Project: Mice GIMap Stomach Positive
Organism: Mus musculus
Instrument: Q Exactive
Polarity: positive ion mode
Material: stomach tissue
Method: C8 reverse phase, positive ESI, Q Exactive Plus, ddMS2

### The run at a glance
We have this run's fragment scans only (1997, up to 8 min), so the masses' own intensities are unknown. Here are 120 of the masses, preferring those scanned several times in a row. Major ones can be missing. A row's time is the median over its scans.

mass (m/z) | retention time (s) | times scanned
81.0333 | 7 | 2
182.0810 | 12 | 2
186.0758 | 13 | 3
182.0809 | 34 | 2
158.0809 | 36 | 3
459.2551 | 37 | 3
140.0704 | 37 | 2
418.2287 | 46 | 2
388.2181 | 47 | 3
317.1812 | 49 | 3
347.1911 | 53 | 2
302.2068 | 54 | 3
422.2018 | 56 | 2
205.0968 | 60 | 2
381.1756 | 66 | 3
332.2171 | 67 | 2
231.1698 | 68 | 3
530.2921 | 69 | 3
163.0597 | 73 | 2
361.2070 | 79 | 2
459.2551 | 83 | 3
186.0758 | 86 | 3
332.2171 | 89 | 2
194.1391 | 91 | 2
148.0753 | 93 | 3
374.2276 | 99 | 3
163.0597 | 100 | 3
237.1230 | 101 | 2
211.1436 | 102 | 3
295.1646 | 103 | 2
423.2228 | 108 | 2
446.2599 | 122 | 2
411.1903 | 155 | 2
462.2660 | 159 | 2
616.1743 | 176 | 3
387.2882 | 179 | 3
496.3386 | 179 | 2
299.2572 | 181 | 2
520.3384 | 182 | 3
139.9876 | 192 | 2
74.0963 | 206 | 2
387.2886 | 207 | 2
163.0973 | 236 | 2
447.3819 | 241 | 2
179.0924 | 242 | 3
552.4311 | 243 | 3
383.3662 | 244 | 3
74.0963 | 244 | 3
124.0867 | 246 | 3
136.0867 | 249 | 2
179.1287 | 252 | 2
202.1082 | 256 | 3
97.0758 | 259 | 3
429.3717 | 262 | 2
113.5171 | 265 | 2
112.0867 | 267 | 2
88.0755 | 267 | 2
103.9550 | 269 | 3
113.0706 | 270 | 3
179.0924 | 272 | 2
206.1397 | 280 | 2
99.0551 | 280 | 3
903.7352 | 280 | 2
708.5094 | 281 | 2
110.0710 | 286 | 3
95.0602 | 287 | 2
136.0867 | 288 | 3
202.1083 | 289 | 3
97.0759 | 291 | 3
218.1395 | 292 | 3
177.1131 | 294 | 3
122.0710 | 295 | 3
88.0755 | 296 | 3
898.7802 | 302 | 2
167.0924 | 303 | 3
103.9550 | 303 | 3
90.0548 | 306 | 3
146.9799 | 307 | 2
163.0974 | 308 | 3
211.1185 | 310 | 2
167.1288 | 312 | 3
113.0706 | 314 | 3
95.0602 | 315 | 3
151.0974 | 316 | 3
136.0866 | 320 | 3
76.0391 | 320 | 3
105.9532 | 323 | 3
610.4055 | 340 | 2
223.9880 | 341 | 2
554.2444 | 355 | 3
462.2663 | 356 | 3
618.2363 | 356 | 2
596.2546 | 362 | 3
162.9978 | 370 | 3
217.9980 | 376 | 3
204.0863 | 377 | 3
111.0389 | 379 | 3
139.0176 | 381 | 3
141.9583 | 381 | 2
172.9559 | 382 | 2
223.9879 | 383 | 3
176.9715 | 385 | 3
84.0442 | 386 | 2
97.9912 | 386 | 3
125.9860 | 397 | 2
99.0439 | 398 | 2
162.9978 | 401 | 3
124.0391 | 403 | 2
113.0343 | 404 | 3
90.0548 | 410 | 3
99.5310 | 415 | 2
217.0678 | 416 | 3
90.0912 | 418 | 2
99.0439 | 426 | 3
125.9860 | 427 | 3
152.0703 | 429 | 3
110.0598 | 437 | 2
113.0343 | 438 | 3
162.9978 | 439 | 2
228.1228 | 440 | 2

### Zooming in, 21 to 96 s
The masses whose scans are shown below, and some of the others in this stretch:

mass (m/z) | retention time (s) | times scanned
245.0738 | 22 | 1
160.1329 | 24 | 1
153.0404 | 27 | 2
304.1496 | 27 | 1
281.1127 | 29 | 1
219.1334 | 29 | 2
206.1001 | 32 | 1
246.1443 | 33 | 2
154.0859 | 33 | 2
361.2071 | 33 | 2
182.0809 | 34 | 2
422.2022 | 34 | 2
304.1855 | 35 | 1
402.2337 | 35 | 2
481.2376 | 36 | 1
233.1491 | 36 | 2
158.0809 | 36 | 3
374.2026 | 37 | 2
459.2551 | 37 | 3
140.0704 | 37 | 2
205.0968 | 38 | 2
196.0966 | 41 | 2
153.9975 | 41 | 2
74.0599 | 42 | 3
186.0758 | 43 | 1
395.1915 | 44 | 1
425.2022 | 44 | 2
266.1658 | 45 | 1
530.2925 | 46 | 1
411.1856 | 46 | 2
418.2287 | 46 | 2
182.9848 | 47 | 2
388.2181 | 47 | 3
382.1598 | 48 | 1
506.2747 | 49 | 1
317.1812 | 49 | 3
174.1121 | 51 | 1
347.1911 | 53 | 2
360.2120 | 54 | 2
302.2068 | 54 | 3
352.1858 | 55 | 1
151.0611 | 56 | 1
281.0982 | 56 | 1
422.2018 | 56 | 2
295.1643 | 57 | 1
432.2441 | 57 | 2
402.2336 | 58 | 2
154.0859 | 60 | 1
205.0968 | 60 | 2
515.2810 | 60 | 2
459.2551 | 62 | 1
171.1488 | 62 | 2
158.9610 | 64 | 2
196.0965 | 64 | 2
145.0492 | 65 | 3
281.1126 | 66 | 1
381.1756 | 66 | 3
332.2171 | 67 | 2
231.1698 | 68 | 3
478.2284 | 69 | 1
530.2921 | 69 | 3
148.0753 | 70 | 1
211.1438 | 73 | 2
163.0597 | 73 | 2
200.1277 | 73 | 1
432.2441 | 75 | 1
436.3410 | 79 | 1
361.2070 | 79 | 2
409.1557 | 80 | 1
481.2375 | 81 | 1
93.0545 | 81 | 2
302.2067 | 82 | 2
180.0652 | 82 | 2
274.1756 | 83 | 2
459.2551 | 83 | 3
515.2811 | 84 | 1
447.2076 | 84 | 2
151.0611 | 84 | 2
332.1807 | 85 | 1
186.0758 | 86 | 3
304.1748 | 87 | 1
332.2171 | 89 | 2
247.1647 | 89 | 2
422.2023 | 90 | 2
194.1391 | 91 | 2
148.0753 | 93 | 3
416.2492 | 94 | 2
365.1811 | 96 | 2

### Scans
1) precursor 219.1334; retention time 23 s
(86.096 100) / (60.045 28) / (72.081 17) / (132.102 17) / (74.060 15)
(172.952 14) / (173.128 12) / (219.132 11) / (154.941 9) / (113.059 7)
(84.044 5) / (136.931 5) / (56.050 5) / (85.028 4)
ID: C9H19N2O4+; most likely C9H18N2O4 as [M+H]+. No structure assigned. Confidence 0.96. Class: Carboxylic acids and derivatives.
Peaks: 219.132: C9H19N2O4+ precursor | 173.128: C8H17N2O2+ (loss of CH2O2) | 132.102: C6H14NO2+ (loss of C3H5NO2) | 113.059: C6H9O2+ (loss of C3H10N2O2) | 86.096: C5H12N+ (loss of C4H7NO4) | 84.044: C4H6NO+ (loss of C5H13NO3) | 74.060: C3H8NO+ (loss of C6H11NO3) | 72.081: C4H10N+ (loss of C5H9NO4) | 60.045: C2H6NO+ (loss of C7H13NO3) | 56.050: C3H6N+ (loss of C6H13NO4)

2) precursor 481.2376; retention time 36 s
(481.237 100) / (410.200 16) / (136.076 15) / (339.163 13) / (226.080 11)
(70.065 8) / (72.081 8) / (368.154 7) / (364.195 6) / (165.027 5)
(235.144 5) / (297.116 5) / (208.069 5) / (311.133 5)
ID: C19H34N6NaO7+; most likely C19H34N6O7 as [M+Na]+. No structure assigned. Confidence 0.82.
Peaks: 481.237: C19H34N6NaO7+ precursor | 410.200: C16H29N5NaO6+ (loss of C3H5NO) | 368.154: C13H23N5NaO6+ (loss of C6H11NO) | 364.195: C15H27N5NaO4+ (loss of C4H7NO3) | 339.163: C13H24N4NaO5+ (loss of C6H10N2O2) | 311.133: C11H20N4NaO5+ (loss of C8H14N2O2) | 297.116: C10H18N4NaO5+ (loss of C9H16N2O2) | 235.144: C13H19N2O2+ | 226.080: C7H13N3NaO4+ | 208.069: C7H11N3NaO3+ | 165.027: C5H6N2NaO3+ | 136.076: C8H10NO+ | 72.081: C4H10N+ | 70.065: C4H8N+

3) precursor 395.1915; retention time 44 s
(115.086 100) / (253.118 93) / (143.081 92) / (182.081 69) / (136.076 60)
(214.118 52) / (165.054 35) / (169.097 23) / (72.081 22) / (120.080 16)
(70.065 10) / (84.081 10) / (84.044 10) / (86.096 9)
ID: Tentatively CC(N)C(=O)NC(C)C(=O)NC(C)C(=O)NC(Cc1ccc(O)cc1)C(=O)O or a related isomer (C18H26N4O6, [M+H]+). Confidence 0.68.
Peaks: 253.118: C12H17N2O4+ (loss of C6H10N2O2) | 214.118: C9H16N3O3+ (loss of C9H11NO3) | 182.081: C9H12NO3+ | 169.097: C8H13N2O2+ | 165.054: C9H9O3+ | 143.081: C6H11N2O2+ | 136.076: C8H10NO+ | 120.080: C8H10N+ | 115.086: C5H11N2O+ | 86.096: C5H12N+ | 84.081: C5H10N+ | 84.044: C4H6NO+ | 72.081: C4H10N+ | 70.065: C4H8N+

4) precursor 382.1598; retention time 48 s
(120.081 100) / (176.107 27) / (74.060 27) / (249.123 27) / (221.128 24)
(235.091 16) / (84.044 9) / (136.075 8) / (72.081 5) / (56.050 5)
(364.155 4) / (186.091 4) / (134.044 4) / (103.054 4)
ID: Tentatively Phe-Thr-Asp, CC(O)C(NC(=O)C(N)Cc1ccccc1)C(=O)NC(CC(=O)O)C(=O)O or a related isomer (C17H23N3O7, [M+H]+). Confidence 0.52. Class: Polypeptides.
Peaks: 249.123: C13H17N2O3+ (loss of C4H7NO4) | 235.091: C8H15N2O6+ (loss of C9H9NO) | 221.128: C12H17N2O2+ (loss of C5H7NO5) | 176.107: C11H14NO+ | 136.075: C8H10NO+ | 120.081: C8H10N+ | 84.044: C4H6NO+ | 74.060: C3H8NO+ | 72.081: C4H10N+ | 56.050: C3H6N+

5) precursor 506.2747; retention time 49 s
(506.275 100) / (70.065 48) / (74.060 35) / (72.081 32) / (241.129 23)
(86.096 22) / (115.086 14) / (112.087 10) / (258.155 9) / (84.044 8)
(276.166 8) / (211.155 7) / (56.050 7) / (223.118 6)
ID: Ranked ion formulas (unconfirmed): C28H36N5O4+, score 0.24. By mass alone: 115.086 C5H11N2O+, 112.087 C5H10N3+, 86.096 C5H12N+, 84.044 C4H6NO+, 74.060 C3H8NO+, 72.081 C4H10N+, 70.065 C4H8N+, 56.050 C3H6N+. Possible markers: 86.096 (leucine or isoleucine immonium), 84.044 (glutamate or glutamine fragment), 70.065 (proline immonium).

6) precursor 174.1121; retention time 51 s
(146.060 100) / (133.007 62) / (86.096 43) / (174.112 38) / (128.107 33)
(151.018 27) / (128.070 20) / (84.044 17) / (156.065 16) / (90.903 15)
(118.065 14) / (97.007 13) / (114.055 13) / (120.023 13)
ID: Composition C8H16NO3+; not identified further.

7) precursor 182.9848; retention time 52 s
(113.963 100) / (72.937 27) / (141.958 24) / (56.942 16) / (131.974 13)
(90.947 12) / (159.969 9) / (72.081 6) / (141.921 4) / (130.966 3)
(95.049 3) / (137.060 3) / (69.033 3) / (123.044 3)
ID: Reads as inorganic or metal-containing ion. Confidence 0.80.

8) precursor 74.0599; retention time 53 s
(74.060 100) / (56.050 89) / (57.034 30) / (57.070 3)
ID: Tentatively Aminoacetone, CC(=O)CN (C3H7NO, [M+H]+). Confidence 0.52.
Possible structures for C3H7NO [M+H]+ (probability): Aminoacetone, CC(=O)CN 52% | none of these 48%
Peaks: 74.060: C3H8NO+ precursor | 57.034: C3H5O+ (loss of NH3) | 56.050: C3H6N+ (loss of H2O)

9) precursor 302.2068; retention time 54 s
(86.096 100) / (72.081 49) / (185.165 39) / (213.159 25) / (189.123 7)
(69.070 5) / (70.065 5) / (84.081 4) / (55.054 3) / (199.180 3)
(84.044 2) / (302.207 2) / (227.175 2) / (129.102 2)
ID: Tentatively Ile-Val-Ala, CCC(C)C(N)C(=O)NC(C(=O)NC(C)C(=O)O)C(C)C or a related isomer (C14H27N3O4, [M+H]+). Confidence 0.51. Class: Polypeptides.
Possible structures for C14H27N3O4 [M+H]+ (probability): Ile-Val-Ala, CCC(C)C(N)C(=O)NC(C(=O)NC(C)C(=O)O)C(C)C 24% | Val-Ile-Ala, CCC(C)C(NC(=O)C(N)C(C)C)C(=O)NC(C)C(=O)O 4% | Leu-Val-Ala, CC(C)CC(N)C(=O)NC(C(=O)NC(C)C(=O)O)C(C)C 3% | none of these 69%
Peaks: 302.207: C14H28N3O4+ precursor | 213.159: C11H21N2O2+ (loss of C3H7NO2) | 189.123: C8H17N2O3+ (loss of C6H11NO) | 185.165: C10H21N2O+ (loss of C4H7NO3) | 86.096: C5H12N+ | 72.081: C4H10N+ | 70.065: C4H8N+ | 69.070: C5H9+

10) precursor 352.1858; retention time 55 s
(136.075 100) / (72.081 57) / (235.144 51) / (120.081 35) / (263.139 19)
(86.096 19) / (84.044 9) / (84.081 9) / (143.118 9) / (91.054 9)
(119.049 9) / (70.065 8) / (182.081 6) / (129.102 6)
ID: Tentatively Val-Ala-Tyr, CC(NC(=O)C(N)C(C)C)C(=O)NC(Cc1ccc(O)cc1)C(=O)O or a related isomer (C17H25N3O5, [M+H]+). Confidence 0.52.
Possible structures for C17H25N3O5 [M+H]+ (probability): Val-Ala-Tyr, CC(NC(=O)C(N)C(C)C)C(=O)NC(Cc1ccc(O)cc1)C(=O)O 36% | Ala-Val-Tyr, CC(N)C(=O)NC(C(=O)NC(Cc1ccc(O)cc1)C(=O)O)C(C)C 3% | none of these 61%
Peaks: 263.139: C14H19N2O3+ (loss of C3H7NO2) | 235.144: C13H19N2O2+ (loss of C4H7NO3) | 182.081: C9H12NO3+ (loss of C8H14N2O2) | 143.118: C7H15N2O+ | 136.075: C8H10NO+ | 129.102: C6H13N2O+ | 120.081: C8H10N+ | 119.049: C8H7O+ | 91.054: C7H7+ | 86.096: C5H12N+ | 84.081: C5H10N+ | 84.044: C4H6NO+ | 72.081: C4H10N+ | 70.065: C4H8N+

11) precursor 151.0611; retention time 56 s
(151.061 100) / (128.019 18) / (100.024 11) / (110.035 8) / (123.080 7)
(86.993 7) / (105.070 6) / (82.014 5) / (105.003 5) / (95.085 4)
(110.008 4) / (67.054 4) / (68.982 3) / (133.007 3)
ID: Composition C6H7N4O+; not identified further.

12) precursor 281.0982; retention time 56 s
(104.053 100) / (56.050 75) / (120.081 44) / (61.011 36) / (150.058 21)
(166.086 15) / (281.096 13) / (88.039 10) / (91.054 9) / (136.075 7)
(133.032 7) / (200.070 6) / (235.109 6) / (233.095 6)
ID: Likely H-met-met-oh, CSCCC(N)C(=O)NC(CCSC)C(=O)O or a close isomer (C10H20N2O3S2, [M+H]+). Confidence 0.77. Class: Carboxylic acids and derivatives.
Peaks: 281.096: C10H21N2O3S2+ precursor | 233.095: C9H17N2O3S+ (loss of CH4S) | 166.086: C9H12NO2+ | 150.058: C5H12NO2S+ (loss of C5H9NOS) | 136.075: C8H10NO+ | 133.032: C5H9O2S+ (loss of C5H12N2OS) | 120.081: C8H10N+ | 104.053: C4H10NS+ (loss of C6H11NO3S) | 91.054: C7H7+ | 88.039: C3H6NO2+ (loss of C7H15NOS2) | 61.011: C2H5S+ | 56.050: C3H6N+

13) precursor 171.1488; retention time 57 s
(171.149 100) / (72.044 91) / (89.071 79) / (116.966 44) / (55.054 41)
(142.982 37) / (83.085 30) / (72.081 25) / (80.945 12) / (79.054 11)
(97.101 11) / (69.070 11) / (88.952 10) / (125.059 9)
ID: C9H19N2O+; most likely C9H18N2O as [M+H]+. No structure assigned. Confidence 0.84.
Possible structures for C9H18N2O [M+H]+ (probability): 3-Cyclohexyl-1,1-dimethylurea, CN(C)C(=O)NC1CCCCC1 16% | none of these 84%
Peaks: 171.149: C9H19N2O+ precursor | 97.101: C7H13+ (loss of C2H6N2O) | 89.071: C3H9N2O+ (loss of C6H10) | 83.085: C6H11+ (loss of C3H8N2O) | 79.054: C6H7+ | 72.081: C4H10N+ (loss of C5H9NO) | 72.044: C3H6NO+ (loss of C6H13N) | 69.070: C5H9+ (loss of C4H10N2O) | 55.054: C4H7+ (loss of C5H12N2O)

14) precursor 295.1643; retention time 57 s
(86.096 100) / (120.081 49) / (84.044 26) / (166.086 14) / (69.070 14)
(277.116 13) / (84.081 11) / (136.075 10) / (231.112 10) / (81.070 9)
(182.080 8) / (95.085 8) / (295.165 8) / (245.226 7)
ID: Tentatively H-Leu-Tyr-OH, CC(C)CC(N)C(=O)NC(Cc1ccc(O)cc1)C(=O)O or a related isomer (C15H22N2O4, [M+H]+). Confidence 0.53. Class: Carboxylic acids and derivatives.
Peaks: 295.165: C15H23N2O4+ precursor | 231.112: C13H15N2O2+ | 182.080: C9H12NO3+ (loss of C6H11NO) | 166.086: C9H12NO2+ (loss of C6H11NO2) | 136.075: C8H10NO+ (loss of C7H13NO3) | 120.081: C8H10N+ (loss of C7H13NO4) | 95.085: C7H11+ | 86.096: C5H12N+ | 84.081: C5H10N+ | 84.044: C4H6NO+ | 81.070: C6H9+ | 69.070: C5H9+

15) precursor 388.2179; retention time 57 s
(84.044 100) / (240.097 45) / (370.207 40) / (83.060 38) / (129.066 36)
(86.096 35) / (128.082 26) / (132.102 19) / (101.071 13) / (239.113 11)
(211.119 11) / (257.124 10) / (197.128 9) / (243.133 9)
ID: C16H30N5O6+; most likely C16H29N5O6 as [M+H]+. No structure assigned. Confidence 1.00.
Possible structures for C16H29N5O6 [M+H]+ (probability): Gln-Gln-Leu, CC(C)CC(NC(=O)C(CCC(N)=O)NC(=O)C(N)CCC(N)=O)C(=O)O 28% | Gln-Gln-Ile, CCC(C)C(NC(=O)C(CCC(N)=O)NC(=O)C(N)CCC(N)=O)C(=O)O 15% | none of these 57%
Peaks: 370.207: C16H28N5O5+ (loss of H2O) | 257.124: C10H17N4O4+ (loss of C6H13NO2) | 243.133: C11H19N2O4+ (loss of C5H11N3O2) | 240.097: C10H14N3O4+ (loss of C6H16N2O2) | 239.113: C10H15N4O3+ (loss of C6H15NO3) | 211.119: C9H15N4O2+ (loss of C7H15NO4) | 197.128: C10H17N2O2+ (loss of C6H13N3O4) | 132.102: C6H14NO2+ | 129.066: C5H9N2O2+ | 128.082: C5H10N3O+ | 101.071: C4H9N2O+ | 86.096: C5H12N+ | 84.044: C4H6NO+ | 83.060: C4H7N2+

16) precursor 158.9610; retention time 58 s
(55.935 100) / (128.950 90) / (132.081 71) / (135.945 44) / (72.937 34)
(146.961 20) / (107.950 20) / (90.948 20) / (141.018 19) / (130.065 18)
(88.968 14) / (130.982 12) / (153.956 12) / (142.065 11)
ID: Reads as inorganic or metal-containing ion. Confidence 0.80.

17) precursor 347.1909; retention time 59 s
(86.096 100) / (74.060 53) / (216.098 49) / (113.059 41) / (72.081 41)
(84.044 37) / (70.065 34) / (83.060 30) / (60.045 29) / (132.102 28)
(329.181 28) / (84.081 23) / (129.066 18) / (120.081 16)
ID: Tentatively Ser-Gln-Ile, CCC(C)C(NC(=O)C(CCC(N)=O)NC(=O)C(N)CO)C(=O)O or a related isomer (C14H26N4O6, [M+H]+). Confidence 0.52. Class: Carboxylic acids and derivatives.
Possible structures for C14H26N4O6 [M+H]+ (probability): Ser-Gln-Ile, CCC(C)C(NC(=O)C(CCC(N)=O)NC(=O)C(N)CO)C(=O)O 13% | Ser-Gln-Leu, CC(C)CC(NC(=O)C(CCC(N)=O)NC(=O)C(N)CO)C(=O)O 10% | none of these 77%
Peaks: 329.181: C14H25N4O5+ (loss of H2O) | 216.098: C8H14N3O4+ (loss of C6H13NO2) | 132.102: C6H14NO2+ | 129.066: C5H9N2O2+ | 120.081: C8H10N+ | 113.059: C6H9O2+ | 86.096: C5H12N+ | 84.081: C5H10N+ | 84.044: C4H6NO+ | 83.060: C4H7N2+ | 74.060: C3H8NO+ | 72.081: C4H10N+ | 70.065: C4H8N+ | 60.045: C2H6NO+

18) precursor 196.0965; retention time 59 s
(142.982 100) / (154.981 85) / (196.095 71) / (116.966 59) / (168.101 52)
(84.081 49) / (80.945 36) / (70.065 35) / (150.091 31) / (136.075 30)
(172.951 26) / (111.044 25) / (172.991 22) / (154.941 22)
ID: Composition C10H14NO3+; not identified further.

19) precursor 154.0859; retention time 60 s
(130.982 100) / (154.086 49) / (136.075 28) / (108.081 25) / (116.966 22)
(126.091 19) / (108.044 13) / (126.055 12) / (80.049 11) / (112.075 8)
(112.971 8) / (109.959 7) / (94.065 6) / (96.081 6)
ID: Composition C8H12NO2+; not identified further.

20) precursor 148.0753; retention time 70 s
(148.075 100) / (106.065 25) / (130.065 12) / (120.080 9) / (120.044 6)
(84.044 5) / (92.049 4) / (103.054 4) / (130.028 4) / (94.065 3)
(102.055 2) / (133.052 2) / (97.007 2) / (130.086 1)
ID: Composition C9H10NO+; not identified further. Confidence 1.00. Class: Quinolines and derivatives.
Peaks: 148.075: C9H10NO+ precursor | 130.065: C9H8N+ (loss of H2O) | 120.080: C8H10N+ (loss of CO) | 120.044: C7H6NO+ (loss of C2H4) | 106.065: C7H8N+ (loss of C2H2O) | 103.054: C8H7+ (loss of CH3NO) | 94.065: C6H8N+ (loss of C3H2O) | 92.049: C6H6N+ (loss of C3H4O) | 84.044: C4H6NO+ (loss of C5H4)

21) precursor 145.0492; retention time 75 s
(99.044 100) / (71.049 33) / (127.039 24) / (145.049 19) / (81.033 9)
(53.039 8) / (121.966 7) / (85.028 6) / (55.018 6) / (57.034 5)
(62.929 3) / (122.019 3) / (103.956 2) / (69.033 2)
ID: Composition C6H9O4+; not identified further. Confidence 1.00.
Peaks: 145.049: C6H9O4+ precursor | 127.039: C6H7O3+ (loss of H2O) | 99.044: C5H7O2+ (loss of CH2O2) | 85.028: C4H5O2+ (loss of C2H4O2) | 81.033: C5H5O+ (loss of CH2O2 + H2O) | 71.049: C4H7O+ (loss of C2H2O3) | 57.034: C3H5O+ (loss of C3H4O3) | 55.018: C3H3O+ (loss of C3H6O3) | 53.039: C4H5+ (loss of C2H4O4)

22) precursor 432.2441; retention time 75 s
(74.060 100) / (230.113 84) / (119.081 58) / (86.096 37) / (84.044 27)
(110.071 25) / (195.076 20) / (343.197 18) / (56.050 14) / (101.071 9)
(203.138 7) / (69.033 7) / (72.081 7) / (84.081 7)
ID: C18H34N5O7+; most likely C18H33N5O7 as [M+H]+. No structure assigned. Confidence 0.98.
Peaks: 343.197: C15H27N4O5+ (loss of C3H7NO2) | 230.113: C9H16N3O4+ | 203.138: C9H19N2O3+ | 195.076: C9H11N2O3+ | 119.081: C4H11N2O2+ | 110.071: C5H8N3+ | 101.071: C4H9N2O+ | 86.096: C5H12N+ | 84.081: C5H10N+ | 84.044: C4H6NO+ | 74.060: C3H8NO+ | 72.081: C4H10N+ | 69.033: C4H5O+ | 56.050: C3H6N+

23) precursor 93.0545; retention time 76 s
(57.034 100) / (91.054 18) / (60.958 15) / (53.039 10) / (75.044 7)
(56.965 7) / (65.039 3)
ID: C3H9O3+; most likely C3H8O3 as [M+H]+. No structure assigned. Confidence 1.00. Class: Organooxygen compounds.
Possible structures for C3H8O3 [M+H]+ (probability): Glycerol, OCC(O)CO 62% | none of these 38%
Peaks: 75.044: C3H7O2+ (loss of H2O) | 57.034: C3H5O+ (loss of 2 H2O)

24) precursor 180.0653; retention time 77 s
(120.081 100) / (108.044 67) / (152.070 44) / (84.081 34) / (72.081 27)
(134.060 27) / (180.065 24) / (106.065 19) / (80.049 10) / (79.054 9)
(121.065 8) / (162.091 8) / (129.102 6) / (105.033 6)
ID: Composition C9H10NO3+; not identified further. Confidence 1.00.
Possible structures (probability): alapyridaine, CC(C(=O)[O-])[n+]1cc(O)ccc1CO as [M+H-H2O]+ 4% | 2-[2-formyl-5-(hydroxymethyl)pyrrol-1-yl]propanoic acid, CC(C(=O)O)n1c(C=O)ccc1CO as [M+H-H2O]+ (in silico) 4% | CC1C(=O)OCc2ccc(C=O)n21 as [M+H]+ 3% | none of these 89%
Peaks: 180.065: C9H10NO3+ precursor | 152.070: C8H10NO2+ (loss of CO) | 134.060: C8H8NO+ (loss of CH2O2) | 121.065: C8H9O+ (loss of CHNO2) | 108.044: C6H6NO+ (loss of C3H4O2) | 106.065: C7H8N+ (loss of C2H2O3) | 105.033: C7H5O+ (loss of C2H5NO2) | 80.049: C5H6N+ (loss of C4H4O3) | 79.054: C6H7+ (loss of C3H3NO3)

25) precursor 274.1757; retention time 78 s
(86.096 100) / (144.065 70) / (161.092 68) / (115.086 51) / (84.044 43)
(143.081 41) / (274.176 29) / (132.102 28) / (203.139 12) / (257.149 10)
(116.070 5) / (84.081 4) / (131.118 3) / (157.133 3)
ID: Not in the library, but it fragments like isoleucyl-lysine (CCC(C)C(N)C(=O)NC(CCCCN)C(=O)O) offset by +13.9793 = +O -H2. Formula C12H23N3O4, [M+H]+. Treat the relationship as a lead only.
Peaks: 274.176: C12H24N3O4+ precursor | 257.149: C12H21N2O4+ (loss of NH3) | 161.092: C6H13N2O3+ (loss of C6H11NO) | 144.065: C6H10NO3+ (loss of C6H14N2O) | 143.081: C6H11N2O2+ (loss of C6H13NO2) | 132.102: C6H14NO2+ (loss of C6H10N2O2) | 115.086: C5H11N2O+ (loss of C7H13NO3) | 86.096: C5H12N+ (loss of C7H12N2O4) | 84.081: C5H10N+ (loss of C7H14N2O4) | 84.044: C4H6NO+ (loss of C8H18N2O3)

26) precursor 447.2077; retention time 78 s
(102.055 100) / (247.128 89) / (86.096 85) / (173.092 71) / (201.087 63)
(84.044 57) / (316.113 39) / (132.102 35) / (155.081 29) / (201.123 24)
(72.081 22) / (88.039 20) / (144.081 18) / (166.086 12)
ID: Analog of Epitalon (CC(N)C(=O)NC(CCC(=O)O)C(=O)NC(CC(=O)O)C(=O)NCC(=O)O); mass difference +56.0626, +C4H8. That gives C18H30N4O9 ([M+H]+). The link is tentative.
Peaks: 316.113: C12H18N3O7+ (loss of C6H13NO2) | 247.128: C10H19N2O5+ | 201.087: C8H13N2O4+ | 173.092: C7H13N2O3+ | 166.086: C9H12NO2+ | 155.081: C7H11N2O2+ | 132.102: C6H14NO2+ | 102.055: C4H8NO2+ | 88.039: C3H6NO2+ | 84.044: C4H6NO+

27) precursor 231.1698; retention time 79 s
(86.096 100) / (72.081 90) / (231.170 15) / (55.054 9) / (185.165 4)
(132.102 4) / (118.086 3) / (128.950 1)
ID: ValylIsoleucine, C11H22N2O3, [M+H]+, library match (level 2). SMILES CC(C)C(N)C(=O)NC(C(=O)O)C(C)CC Alternative with the same formula: Leucylvaline (CC(C)CC(N)C(=O)NC(C(=O)O)C(C)C). (Organic acids and derivatives > Carboxylic acids and derivatives).
Peaks: 231.170: C11H23N2O3+ precursor | 185.165: C10H21N2O+ (loss of CH2O2) | 132.102: C6H14NO2+ (loss of C5H9NO) | 86.096: C5H12N+ (loss of C6H11NO3) | 72.081: C4H10N+ (loss of C7H13NO3) | 55.054: C4H7+ (loss of C7H16N2O3)

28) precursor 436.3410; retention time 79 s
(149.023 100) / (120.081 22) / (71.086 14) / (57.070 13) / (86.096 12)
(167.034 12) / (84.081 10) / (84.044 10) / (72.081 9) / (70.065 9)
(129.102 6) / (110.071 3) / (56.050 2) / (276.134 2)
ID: Composition C26H46NO4+; not identified further. Confidence 0.99. Class: Benzene and substituted derivatives.
Peaks: 167.034: C8H7O4+ | 149.023: C8H5O3+ | 71.086: C5H11+ | 57.070: C4H9+

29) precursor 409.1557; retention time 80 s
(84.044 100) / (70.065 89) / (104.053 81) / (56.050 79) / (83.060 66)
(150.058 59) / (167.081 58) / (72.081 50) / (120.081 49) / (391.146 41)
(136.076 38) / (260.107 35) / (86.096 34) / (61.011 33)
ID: Tentatively Gln-Met-Met, CSCCC(NC(=O)C(CCSC)NC(=O)C(N)CCC(N)=O)C(=O)O or a related isomer (C15H28N4O5S2, [M+H]+). Confidence 0.70.
Peaks: 391.146: C15H27N4O4S2+ (loss of H2O) | 260.107: C10H18N3O3S+ (loss of C5H11NO2S) | 167.081: C8H11N2O2+ | 150.058: C5H12NO2S+ | 136.076: C8H10NO+ | 120.081: C8H10N+ | 104.053: C4H10NS+ | 86.096: C5H12N+ | 84.044: C4H6NO+ | 83.060: C4H7N2+ | 72.081: C4H10N+ | 70.065: C4H8N+ | 61.011: C2H5S+ | 56.050: C3H6N+

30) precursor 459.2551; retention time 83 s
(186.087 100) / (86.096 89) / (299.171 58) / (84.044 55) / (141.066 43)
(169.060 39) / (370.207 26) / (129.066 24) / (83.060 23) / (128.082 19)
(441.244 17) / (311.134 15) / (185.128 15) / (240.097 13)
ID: C19H35N6O7+; most likely C19H34N6O7 as [M+H]+. No structure assigned. Confidence 0.97. Class: Polypeptides.
Possible structures for C19H34N6O7 [M+H]+ (probability): CC(C)CC(NC(=O)C(CC(N)=O)NC(=O)C(C)N)C(=O)NC(C)C(=O)NC(C)C(=O)O (in silico) 16% | none of these 84%
Peaks: 441.244: C19H33N6O6+ (loss of H2O) | 370.207: C16H28N5O5+ (loss of C3H7NO2) | 311.134: C13H19N4O5+ (loss of C6H16N2O2) | 299.171: C13H23N4O4+ (loss of C6H12N2O3) | 240.097: C10H14N3O4+ | 186.087: C7H12N3O3+ | 185.128: C9H17N2O2+ | 169.060: C7H9N2O3+ | 141.066: C6H9N2O2+ | 129.066: C5H9N2O2+ | 128.082: C5H10N3O+ | 86.096: C5H12N+ | 84.044: C4H6NO+ | 83.060: C4H7N2+

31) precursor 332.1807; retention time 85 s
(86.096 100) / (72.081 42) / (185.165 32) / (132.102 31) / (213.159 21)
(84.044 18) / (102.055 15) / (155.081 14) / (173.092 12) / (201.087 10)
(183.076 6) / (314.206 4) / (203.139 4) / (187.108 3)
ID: C14H26N3O6+; most likely C14H25N3O6 as [M+H]+. No structure assigned. Confidence 0.96.
Possible structures for C14H25N3O6 [M+H]+ (probability): Glu-Ala-Ile, CCC(C)C(NC(=O)C(C)NC(=O)C(N)CCC(=O)O)C(=O)O 6% | Ala-Glu-Ile, CCC(C)C(NC(=O)C(CCC(=O)O)NC(=O)C(C)N)C(=O)O 5% | none of these 89%
Peaks: 213.159: C11H21N2O2+ (loss of C3H5NO4) | 201.087: C8H13N2O4+ (loss of C6H13NO2) | 185.165: C10H21N2O+ (loss of C4H5NO5) | 183.076: C8H11N2O3+ (loss of C6H15NO3) | 173.092: C7H13N2O3+ (loss of C7H13NO3) | 155.081: C7H11N2O2+ (loss of C7H15NO4) | 132.102: C6H14NO2+ | 102.055: C4H8NO2+ | 86.096: C5H12N+ | 84.044: C4H6NO+ | 72.081: C4H10N+

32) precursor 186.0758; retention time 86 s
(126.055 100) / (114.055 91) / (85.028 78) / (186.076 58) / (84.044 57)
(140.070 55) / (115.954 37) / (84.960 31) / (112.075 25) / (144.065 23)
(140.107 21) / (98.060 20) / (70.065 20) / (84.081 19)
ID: Composition C8H12NO4+; not identified further. Confidence 1.00.
Peaks: 186.076: C8H12NO4+ precursor | 144.065: C6H10NO3+ (loss of C2H2O) | 140.070: C7H10NO2+ (loss of CH2O2) | 126.055: C6H8NO2+ (loss of C2H4O2) | 114.055: C5H8NO2+ (loss of C3H4O2) | 112.075: C6H10NO+ (loss of C2H2O3) | 98.060: C5H8NO+ (loss of C3H4O3) | 85.028: C4H5O2+ (loss of C4H7NO2) | 84.081: C5H10N+ (loss of C3H2O4) | 84.044: C4H6NO+ (loss of C4H6O3) | 70.065: C4H8N+ (loss of C4H4O4)

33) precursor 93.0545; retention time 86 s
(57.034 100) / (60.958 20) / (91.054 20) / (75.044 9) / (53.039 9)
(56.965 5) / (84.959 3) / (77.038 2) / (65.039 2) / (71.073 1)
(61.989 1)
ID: C3H9O3+; most likely C3H8O3 as [M+H]+. No structure assigned. Confidence 1.00. Class: Organooxygen compounds.
Possible structures for C3H8O3 [M+H]+ (probability): Glycerol, OCC(O)CO 62% | none of these 38%
Peaks: 75.044: C3H7O2+ (loss of H2O) | 57.034: C3H5O+ (loss of 2 H2O)

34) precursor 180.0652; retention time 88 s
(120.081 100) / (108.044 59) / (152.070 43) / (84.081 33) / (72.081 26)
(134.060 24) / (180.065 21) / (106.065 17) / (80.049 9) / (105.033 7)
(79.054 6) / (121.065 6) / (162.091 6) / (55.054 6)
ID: Composition C9H10NO3+; not identified further. Confidence 0.97.
Possible structures (probability): 2-[2-formyl-5-(hydroxymethyl)pyrrol-1-yl]propanoic acid, CC(C(=O)O)n1c(C=O)ccc1CO as [M+H-H2O]+ (in silico) 7% | Adrenochrome, CN1CC(O)C2=CC(=O)C(=O)C=C21 as [M+H]+ 7% | none of these 86%
Peaks: 180.065: C9H10NO3+ precursor | 152.070: C8H10NO2+ (loss of CO) | 134.060: C8H8NO+ (loss of CH2O2) | 121.065: C8H9O+ (loss of CHNO2) | 108.044: C6H6NO+ (loss of C3H4O2) | 106.065: C7H8N+ (loss of C2H2O3) | 105.033: C7H5O+ (loss of C2H5NO2) | 80.049: C5H6N+ (loss of C4H4O3) | 79.054: C6H7+ (loss of C3H3NO3) | 55.054: C4H7+ (loss of C5H3NO3)

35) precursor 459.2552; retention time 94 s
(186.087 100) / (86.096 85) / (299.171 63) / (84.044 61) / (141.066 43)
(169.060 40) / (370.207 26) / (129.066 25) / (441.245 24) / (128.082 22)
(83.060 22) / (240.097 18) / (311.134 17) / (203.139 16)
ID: C19H35N6O7+; most likely C19H34N6O7 as [M+H]+. No structure assigned. Confidence 0.96. Class: Polypeptides.
Possible structures for C19H34N6O7 [M+H]+ (probability): CC(C)CC(NC(=O)C(CC(N)=O)NC(=O)C(C)N)C(=O)NC(C)C(=O)NC(C)C(=O)O (in silico) 16% | none of these 84%
Peaks: 441.245: C19H33N6O6+ (loss of H2O) | 370.207: C16H28N5O5+ (loss of C3H7NO2) | 311.134: C13H19N4O5+ (loss of C6H16N2O2) | 299.171: C13H23N4O4+ (loss of C6H12N2O3) | 240.097: C10H14N3O4+ | 203.139: C9H19N2O3+ | 186.087: C7H12N3O3+ | 169.060: C7H9N2O3+ | 141.066: C6H9N2O2+ | 129.066: C5H9N2O2+ | 128.082: C5H10N3O+ | 86.096: C5H12N+ | 84.044: C4H6NO+ | 83.060: C4H7N2+

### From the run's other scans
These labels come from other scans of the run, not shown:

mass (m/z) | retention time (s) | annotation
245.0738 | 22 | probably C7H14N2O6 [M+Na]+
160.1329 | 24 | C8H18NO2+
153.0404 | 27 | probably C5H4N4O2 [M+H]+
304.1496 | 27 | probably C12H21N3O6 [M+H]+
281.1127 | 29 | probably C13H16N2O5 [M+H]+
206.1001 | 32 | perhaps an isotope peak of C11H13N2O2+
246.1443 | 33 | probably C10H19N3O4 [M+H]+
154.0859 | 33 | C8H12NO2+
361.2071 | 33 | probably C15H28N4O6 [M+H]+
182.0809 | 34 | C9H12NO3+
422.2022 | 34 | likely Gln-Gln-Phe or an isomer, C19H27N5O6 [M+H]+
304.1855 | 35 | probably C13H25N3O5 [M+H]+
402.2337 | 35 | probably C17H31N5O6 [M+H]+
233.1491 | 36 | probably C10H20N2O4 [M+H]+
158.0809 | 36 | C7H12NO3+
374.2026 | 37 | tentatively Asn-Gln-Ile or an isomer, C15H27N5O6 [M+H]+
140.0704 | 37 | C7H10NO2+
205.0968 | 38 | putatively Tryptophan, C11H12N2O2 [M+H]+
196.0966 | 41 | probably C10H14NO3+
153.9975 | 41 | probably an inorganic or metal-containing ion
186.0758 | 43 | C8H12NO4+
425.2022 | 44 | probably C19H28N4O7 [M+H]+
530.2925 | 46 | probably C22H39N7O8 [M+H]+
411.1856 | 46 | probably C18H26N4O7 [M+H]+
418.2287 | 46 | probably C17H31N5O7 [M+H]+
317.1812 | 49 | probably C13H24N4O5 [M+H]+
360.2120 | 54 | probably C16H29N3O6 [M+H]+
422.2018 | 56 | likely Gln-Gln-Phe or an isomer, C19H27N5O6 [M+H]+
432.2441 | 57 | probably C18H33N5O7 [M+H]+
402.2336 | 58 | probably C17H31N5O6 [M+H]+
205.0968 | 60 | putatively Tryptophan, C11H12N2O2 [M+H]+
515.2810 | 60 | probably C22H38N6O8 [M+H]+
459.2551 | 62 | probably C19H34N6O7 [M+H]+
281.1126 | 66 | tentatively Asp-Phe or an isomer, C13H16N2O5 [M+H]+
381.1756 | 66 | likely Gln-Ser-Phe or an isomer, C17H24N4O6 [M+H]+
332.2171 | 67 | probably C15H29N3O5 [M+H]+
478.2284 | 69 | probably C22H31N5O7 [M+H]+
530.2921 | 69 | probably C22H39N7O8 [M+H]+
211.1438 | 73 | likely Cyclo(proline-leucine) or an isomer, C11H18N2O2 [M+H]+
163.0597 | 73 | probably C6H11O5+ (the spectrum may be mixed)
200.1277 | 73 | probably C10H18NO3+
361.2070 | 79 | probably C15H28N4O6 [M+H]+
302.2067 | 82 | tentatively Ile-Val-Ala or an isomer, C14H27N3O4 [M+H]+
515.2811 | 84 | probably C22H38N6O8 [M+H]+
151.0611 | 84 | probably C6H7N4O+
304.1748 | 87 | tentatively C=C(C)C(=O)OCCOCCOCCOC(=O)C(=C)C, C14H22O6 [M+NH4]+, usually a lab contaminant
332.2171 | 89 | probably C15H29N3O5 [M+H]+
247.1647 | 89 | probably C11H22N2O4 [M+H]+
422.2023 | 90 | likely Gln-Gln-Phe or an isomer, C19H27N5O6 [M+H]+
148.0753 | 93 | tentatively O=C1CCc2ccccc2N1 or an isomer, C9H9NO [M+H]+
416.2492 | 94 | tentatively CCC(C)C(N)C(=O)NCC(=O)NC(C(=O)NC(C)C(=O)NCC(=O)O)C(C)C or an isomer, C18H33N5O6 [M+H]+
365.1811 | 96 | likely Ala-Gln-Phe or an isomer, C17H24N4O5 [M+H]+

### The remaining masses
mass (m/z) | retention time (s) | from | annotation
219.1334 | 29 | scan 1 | probably C9H18N2O4 [M+H]+
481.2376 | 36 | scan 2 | probably C19H34N6O7 [M+Na]+
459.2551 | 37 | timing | probably [M+H]+ of the molecule that gives 481.2376 (C19H34N6O7)
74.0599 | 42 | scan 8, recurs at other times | tentatively Aminoacetone, C3H7NO [M+H]+ (perhaps background, or a peak's tail)
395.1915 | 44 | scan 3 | tentatively CC(N)C(=O)NC(C)C(=O)NC(C)C(=O)NC(Cc1ccc(O)cc1)C(=O)O or an isomer, C18H26N4O6 [M+H]+
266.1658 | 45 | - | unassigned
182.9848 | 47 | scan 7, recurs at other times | probably an inorganic or metal-containing ion (perhaps background, or a peak's tail)
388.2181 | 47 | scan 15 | probably C16H29N5O6 [M+H]+
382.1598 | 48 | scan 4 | tentatively Phe-Thr-Asp or an isomer, C17H23N3O7 [M+H]+
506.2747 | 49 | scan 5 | unassigned
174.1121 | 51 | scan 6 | probably C8H16NO3+
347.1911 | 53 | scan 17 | tentatively Ser-Gln-Ile or an isomer, C14H26N4O6 [M+H]+
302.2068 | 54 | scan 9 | tentatively Ile-Val-Ala or an isomer, C14H27N3O4 [M+H]+
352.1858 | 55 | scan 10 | tentatively Val-Ala-Tyr or an isomer, C17H25N3O5 [M+H]+
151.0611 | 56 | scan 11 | probably C6H7N4O+
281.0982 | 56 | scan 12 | likely H-met-met-oh or an isomer, C10H20N2O3S2 [M+H]+
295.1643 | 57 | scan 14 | tentatively H-Leu-Tyr-OH or an isomer, C15H22N2O4 [M+H]+
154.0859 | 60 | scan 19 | probably C8H12NO2+
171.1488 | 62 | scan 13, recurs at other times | probably C9H18N2O [M+H]+ (perhaps background, or a peak's tail)
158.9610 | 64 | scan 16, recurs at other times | probably an inorganic or metal-containing ion (perhaps background, or a peak's tail)
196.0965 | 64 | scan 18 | probably C10H14NO3+
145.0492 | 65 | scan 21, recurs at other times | C6H9O4+ (perhaps background, or a peak's tail)
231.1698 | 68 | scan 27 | putatively ValylIsoleucine or an isomer, C11H22N2O3 [M+H]+
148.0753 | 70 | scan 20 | C9H10NO+
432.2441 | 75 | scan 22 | probably C18H33N5O7 [M+H]+
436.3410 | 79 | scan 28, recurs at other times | C26H46NO4+ (perhaps background, or a peak's tail)
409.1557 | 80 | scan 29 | tentatively Gln-Met-Met or an isomer, C15H28N4O5S2 [M+H]+
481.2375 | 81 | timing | probably [M+Na]+ of the molecule that gives 459.2551 (C19H34N6O7)
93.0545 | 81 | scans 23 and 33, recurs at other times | probably C3H8O3 [M+H]+ (perhaps background, or a peak's tail)
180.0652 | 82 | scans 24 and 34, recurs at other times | C9H10NO3+ (perhaps background, or a peak's tail)
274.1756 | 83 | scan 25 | probably C12H23N3O4 [M+H]+
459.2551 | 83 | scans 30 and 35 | probably C19H34N6O7 [M+H]+
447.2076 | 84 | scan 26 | probably C18H30N4O9 [M+H]+
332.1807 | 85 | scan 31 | probably C14H25N3O6 [M+H]+
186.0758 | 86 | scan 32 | C8H12NO4+
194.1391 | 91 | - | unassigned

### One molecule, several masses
- At 36 s, 2 masses probably come from one molecule, C19H34N6O7: 481.2376 [M+Na]+ and 459.2551 [M+H]+.
- At 83 s, 2 masses probably come from one molecule, C19H34N6O7: 459.2551 [M+H]+ and 481.2375 [M+Na]+.